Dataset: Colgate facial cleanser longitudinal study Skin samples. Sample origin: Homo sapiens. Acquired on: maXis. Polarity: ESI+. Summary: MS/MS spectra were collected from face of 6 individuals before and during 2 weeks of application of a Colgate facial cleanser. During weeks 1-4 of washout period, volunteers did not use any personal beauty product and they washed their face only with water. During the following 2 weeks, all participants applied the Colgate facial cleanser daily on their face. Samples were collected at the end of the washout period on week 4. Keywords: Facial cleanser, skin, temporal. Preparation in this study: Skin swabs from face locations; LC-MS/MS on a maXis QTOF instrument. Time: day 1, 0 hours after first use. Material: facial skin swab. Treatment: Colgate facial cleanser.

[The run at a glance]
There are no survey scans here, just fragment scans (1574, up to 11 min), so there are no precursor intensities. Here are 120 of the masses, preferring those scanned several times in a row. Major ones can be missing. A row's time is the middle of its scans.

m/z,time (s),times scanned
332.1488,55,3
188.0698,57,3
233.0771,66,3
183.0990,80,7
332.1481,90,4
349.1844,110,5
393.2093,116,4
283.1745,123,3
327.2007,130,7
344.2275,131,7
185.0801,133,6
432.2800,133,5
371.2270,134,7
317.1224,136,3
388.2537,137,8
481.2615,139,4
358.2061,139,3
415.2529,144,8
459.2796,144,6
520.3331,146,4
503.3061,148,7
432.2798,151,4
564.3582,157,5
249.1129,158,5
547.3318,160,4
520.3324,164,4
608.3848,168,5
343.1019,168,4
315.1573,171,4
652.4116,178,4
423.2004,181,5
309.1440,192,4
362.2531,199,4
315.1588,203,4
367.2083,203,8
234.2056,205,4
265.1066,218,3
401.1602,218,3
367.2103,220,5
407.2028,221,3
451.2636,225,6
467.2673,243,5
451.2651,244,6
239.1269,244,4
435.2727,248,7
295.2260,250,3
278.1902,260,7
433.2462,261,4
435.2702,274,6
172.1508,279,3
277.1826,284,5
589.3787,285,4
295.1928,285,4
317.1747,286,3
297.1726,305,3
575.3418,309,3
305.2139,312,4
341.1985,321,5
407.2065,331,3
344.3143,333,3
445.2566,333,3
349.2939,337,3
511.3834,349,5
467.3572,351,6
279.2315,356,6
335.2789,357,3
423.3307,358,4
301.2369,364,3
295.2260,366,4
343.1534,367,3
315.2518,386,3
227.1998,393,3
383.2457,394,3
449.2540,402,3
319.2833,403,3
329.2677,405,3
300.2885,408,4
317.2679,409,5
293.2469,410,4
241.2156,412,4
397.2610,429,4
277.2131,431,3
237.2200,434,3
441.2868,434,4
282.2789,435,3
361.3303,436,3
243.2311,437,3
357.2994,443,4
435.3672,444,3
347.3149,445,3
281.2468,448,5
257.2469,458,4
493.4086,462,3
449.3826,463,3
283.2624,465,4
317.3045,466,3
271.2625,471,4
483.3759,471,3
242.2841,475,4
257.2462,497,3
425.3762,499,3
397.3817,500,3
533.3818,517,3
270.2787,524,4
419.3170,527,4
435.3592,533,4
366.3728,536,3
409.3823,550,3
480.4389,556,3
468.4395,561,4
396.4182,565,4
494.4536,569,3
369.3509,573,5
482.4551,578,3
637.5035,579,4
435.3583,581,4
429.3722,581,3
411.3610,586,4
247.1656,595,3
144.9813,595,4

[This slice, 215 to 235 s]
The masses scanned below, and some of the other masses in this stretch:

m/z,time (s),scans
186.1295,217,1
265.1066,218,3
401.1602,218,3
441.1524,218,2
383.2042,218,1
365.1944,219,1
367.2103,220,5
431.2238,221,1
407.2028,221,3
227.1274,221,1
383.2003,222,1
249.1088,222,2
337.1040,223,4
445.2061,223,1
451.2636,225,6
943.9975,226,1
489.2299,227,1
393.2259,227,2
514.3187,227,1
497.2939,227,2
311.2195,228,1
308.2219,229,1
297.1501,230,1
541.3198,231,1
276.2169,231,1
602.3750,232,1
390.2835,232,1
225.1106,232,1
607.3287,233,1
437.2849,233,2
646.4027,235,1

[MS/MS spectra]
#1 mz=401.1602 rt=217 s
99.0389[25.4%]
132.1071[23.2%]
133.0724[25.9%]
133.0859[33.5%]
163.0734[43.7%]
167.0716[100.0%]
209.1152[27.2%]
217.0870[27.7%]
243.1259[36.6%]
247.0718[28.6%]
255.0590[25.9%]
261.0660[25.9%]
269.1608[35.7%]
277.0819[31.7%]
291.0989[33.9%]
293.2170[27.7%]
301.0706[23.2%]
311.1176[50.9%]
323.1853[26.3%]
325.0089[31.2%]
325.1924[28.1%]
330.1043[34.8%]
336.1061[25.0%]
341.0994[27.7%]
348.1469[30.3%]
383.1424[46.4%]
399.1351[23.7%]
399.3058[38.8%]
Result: Composition C22H25O7+; not identified further. A better scan would help confirm this.

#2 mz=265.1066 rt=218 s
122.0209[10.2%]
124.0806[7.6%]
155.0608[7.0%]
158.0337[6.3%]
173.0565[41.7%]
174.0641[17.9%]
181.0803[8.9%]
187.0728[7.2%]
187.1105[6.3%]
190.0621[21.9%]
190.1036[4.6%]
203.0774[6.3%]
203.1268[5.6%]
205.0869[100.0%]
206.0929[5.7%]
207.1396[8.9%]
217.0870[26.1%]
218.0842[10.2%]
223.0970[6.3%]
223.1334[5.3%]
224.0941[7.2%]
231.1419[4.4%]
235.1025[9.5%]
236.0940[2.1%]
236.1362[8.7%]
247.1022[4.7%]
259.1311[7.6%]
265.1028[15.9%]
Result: Composition C14H17O5+; not identified further. A better scan would help confirm this. (p = 0.98).
Peak assignments: 187.1105 = C13H15O+ (loss of CH2O4); 205.0869 = C12H13O3+ (loss of C2H4O2); 217.0870 = C13H13O3+ (loss of CH4O2); 223.0970 = C12H15O4+ (loss of C2H2O)

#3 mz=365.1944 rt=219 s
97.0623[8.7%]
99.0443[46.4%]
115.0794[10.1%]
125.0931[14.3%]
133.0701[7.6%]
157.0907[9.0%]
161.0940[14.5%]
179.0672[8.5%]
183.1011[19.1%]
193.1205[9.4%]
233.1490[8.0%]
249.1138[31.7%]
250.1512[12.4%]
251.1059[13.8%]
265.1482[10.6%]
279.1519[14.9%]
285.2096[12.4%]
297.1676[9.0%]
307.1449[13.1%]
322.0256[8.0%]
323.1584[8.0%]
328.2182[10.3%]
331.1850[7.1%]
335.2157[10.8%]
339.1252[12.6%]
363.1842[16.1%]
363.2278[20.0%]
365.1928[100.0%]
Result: Ion formula probably C20H29O6+. A better scan would help confirm this.

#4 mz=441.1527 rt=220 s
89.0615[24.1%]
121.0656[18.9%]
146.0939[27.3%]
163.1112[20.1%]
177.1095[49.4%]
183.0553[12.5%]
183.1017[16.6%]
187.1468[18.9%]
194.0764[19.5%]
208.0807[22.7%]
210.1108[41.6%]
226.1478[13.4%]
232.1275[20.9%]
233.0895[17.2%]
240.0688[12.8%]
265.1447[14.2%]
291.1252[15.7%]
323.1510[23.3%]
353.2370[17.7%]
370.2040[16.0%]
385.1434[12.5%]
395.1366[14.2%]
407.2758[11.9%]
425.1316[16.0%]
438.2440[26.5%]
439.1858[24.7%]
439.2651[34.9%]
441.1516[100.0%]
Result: Ion formula probably C22H26NaO8+. A better scan would help confirm this.

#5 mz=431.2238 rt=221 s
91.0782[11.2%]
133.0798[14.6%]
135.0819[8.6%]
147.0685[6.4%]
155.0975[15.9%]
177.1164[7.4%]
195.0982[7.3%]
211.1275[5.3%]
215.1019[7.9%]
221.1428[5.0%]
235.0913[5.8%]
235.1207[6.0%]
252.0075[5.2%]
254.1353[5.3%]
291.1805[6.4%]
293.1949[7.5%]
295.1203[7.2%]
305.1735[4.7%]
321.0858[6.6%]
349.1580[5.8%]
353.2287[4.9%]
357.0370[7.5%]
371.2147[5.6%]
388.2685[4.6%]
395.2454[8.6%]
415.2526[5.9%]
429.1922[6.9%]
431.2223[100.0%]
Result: Ion formula probably C19H36NaO9+. Another ion of the same compound would help confirm this.

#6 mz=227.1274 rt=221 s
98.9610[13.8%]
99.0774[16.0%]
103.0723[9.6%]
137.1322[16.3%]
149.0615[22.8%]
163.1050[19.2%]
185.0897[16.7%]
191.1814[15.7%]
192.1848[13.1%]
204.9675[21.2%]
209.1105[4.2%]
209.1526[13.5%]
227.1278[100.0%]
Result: Ion formula probably C12H19O4+. A better scan would help confirm this. Much of the strong signal is not assigned to this ion.

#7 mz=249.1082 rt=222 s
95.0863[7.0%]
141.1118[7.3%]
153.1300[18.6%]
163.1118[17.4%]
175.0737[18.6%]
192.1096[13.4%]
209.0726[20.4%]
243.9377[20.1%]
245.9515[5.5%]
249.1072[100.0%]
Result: Ion formula probably C12H18NaO4+. A better scan would help confirm this.

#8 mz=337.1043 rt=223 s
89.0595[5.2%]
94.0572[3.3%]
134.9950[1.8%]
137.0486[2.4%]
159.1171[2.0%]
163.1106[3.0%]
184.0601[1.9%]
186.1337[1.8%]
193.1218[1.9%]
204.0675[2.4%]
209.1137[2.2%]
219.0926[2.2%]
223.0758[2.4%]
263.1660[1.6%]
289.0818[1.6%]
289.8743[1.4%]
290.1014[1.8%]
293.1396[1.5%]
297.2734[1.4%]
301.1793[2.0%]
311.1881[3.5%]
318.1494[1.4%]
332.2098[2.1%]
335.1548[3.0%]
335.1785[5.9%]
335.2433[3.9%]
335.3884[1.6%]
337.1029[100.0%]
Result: Ion formula probably C18H18NaO5+. Another ion of the same compound would help confirm this.

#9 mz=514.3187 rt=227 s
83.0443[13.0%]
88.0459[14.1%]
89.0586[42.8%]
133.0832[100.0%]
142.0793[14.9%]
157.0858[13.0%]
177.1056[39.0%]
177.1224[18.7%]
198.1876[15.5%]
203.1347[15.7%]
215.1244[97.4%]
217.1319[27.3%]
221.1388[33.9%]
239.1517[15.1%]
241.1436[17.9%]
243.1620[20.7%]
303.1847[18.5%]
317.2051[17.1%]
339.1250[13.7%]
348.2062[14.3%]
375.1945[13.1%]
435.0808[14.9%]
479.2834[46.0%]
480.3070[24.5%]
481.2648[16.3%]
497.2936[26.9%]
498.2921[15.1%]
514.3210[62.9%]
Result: Composition C23H48NO11+; not identified further. A better scan would help confirm this. Much of the strong signal is not assigned to this ion.

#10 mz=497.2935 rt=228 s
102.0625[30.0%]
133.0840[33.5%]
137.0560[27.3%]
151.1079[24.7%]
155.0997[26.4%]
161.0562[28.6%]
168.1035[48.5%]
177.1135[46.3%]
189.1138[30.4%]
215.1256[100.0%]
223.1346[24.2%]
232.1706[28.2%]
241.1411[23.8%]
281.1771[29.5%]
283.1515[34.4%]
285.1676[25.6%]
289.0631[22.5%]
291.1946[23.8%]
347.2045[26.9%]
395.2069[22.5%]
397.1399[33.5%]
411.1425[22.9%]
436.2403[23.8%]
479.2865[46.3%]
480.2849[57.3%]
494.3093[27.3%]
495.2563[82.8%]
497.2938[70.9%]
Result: Ion formula probably C23H45O11+. A better scan would help confirm this. Much of the strong signal is not assigned to this ion.

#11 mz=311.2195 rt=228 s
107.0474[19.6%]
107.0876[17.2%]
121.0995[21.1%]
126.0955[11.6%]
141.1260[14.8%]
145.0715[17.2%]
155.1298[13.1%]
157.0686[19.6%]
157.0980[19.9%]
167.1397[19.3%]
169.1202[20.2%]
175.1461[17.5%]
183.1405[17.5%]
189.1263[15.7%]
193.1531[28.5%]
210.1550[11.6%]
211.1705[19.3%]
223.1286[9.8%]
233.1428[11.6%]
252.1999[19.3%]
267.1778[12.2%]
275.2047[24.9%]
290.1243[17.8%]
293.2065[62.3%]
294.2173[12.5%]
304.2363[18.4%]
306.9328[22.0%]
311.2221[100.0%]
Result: Composition C18H31O4+; not identified further. A better scan would help confirm this. Much of the strong signal is not assigned to this ion.

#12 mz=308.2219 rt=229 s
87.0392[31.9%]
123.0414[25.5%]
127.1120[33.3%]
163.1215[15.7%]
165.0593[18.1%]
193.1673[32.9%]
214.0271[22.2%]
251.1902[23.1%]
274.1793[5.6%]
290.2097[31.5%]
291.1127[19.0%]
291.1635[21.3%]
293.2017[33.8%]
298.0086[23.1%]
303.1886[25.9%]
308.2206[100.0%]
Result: Ion formula probably C18H30NO3+.

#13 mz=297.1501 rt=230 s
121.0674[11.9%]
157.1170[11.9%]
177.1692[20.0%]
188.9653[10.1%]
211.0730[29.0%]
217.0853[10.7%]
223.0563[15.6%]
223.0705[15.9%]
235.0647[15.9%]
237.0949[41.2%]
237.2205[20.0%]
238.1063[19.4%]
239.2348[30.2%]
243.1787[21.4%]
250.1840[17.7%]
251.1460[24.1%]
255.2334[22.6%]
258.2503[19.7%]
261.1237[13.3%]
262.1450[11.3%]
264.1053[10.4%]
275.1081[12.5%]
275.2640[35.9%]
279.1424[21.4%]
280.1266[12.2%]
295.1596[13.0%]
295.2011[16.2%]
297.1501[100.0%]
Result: Composition C19H21O3+; not identified further. A better scan would help confirm this. Much of the strong signal is not assigned to this ion.

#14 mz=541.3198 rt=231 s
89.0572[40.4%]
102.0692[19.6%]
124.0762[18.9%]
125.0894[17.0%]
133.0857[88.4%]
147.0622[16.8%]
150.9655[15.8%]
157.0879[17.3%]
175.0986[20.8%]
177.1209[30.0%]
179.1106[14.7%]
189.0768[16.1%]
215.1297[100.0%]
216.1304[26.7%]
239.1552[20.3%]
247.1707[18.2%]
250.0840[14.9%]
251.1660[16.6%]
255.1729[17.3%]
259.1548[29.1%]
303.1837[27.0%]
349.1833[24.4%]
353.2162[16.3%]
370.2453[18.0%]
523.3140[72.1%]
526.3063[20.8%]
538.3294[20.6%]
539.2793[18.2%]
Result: Ion formula probably C25H49O12+. A better scan would help confirm this.

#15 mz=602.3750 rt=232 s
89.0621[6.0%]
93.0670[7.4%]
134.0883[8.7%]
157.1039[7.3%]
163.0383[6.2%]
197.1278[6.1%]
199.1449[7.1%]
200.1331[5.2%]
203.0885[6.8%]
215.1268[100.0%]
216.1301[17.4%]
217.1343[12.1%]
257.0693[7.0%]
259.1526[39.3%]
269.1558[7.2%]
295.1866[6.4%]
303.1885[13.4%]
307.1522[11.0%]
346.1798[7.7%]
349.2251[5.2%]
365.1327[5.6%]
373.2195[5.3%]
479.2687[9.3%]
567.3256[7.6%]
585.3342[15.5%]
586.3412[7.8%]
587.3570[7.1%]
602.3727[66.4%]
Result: Likely formula C27H52O13 ([M+NH4]+, ion C27H56NO13+). A better scan would help confirm this. (p = 0.90).
Chance of each structure for C27H52O13 [M+NH4]+: 16% O=C(O)CCCCCCCC(=O)OCCOCCOCCOCCOCCOCCOCCOCCOCCO (in silico); 84% something else
Peak assignments: 163.0383 = C9H7O3+; 215.1268 = C11H19O4+; 259.1526 = C13H23O5+; 307.1522 = C17H23O5+; 586.3412 = C26H52NO13+ (loss of CH4); 602.3727 = C27H56NO13+ (precursor)

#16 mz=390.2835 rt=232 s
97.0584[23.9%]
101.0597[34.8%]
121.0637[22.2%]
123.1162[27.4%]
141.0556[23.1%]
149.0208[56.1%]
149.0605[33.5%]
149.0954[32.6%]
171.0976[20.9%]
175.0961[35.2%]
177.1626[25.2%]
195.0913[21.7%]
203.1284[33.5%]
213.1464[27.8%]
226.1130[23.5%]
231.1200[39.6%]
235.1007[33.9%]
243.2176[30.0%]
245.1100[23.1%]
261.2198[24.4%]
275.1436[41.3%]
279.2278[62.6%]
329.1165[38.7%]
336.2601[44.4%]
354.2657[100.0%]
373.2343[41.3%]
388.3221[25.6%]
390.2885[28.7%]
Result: Ion formula probably C20H40NO6+. A better scan would help confirm this.

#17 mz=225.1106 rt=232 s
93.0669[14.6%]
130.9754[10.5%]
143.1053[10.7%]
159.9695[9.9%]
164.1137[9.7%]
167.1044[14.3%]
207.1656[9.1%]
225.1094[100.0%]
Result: Ion formula probably C10H18NaO4+. A better scan would help confirm this. (p = 0.76).
Peak assignments: 143.1053 = C8H15O2+ (loss of C2H3NaO2); 167.1044 = C8H16NaO2+ (loss of C2H2O2); 225.1094 = C10H18NaO4+ (precursor)

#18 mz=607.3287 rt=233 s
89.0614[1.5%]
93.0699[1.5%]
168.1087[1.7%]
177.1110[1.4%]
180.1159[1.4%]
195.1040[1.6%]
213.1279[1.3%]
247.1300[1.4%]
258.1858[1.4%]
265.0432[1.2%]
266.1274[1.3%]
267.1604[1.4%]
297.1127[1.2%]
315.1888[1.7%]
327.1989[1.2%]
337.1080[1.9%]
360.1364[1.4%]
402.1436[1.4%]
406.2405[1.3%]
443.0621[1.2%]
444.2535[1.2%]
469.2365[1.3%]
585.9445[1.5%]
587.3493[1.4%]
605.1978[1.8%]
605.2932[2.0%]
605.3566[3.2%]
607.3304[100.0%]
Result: Appears at about the same time as scan 15, and the two masses fit one molecule, C27H52O13, as [M+NH4]+ there and [M+Na]+ here. That would make the ion C27H52NaO13+.

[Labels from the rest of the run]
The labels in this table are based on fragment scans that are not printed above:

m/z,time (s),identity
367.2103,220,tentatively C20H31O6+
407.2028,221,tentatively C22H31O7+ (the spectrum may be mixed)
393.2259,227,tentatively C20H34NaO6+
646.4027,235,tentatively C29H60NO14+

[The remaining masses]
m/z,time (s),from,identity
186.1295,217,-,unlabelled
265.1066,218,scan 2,probably C14H17O5+
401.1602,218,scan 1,probably C22H25O7+
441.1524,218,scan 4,tentatively C22H26NaO8+
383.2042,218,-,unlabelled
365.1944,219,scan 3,tentatively C20H29O6+
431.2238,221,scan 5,tentatively C19H36NaO9+
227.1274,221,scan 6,tentatively C12H19O4+ (the spectrum may be mixed)
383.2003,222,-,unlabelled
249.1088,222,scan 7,tentatively C12H18NaO4+
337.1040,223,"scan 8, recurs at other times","tentatively C18H18NaO5+ (perhaps background, or a peak's tail)"
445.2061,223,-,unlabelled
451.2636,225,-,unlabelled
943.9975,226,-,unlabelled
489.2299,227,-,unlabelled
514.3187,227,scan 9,probably C23H48NO11+ (the spectrum may be mixed)
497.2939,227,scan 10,tentatively C23H45O11+ (the spectrum may be mixed)
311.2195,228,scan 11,probably C18H31O4+ (the spectrum may be mixed)
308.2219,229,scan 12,tentatively C18H30NO3+
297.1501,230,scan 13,probably C19H21O3+ (the spectrum may be mixed)
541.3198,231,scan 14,tentatively C25H49O12+
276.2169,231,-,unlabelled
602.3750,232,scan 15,probably C27H52O13 [M+NH4]+
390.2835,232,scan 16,tentatively C20H40NO6+
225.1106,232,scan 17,tentatively C10H18NaO4+
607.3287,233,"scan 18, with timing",probably [M+Na]+ of the molecule that gives 602.3750 (C27H52O13)
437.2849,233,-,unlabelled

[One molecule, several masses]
- At 232 s, 2 masses probably come from one molecule, C27H52O13: 602.3750 [M+NH4]+ and 607.3287 [M+Na]+.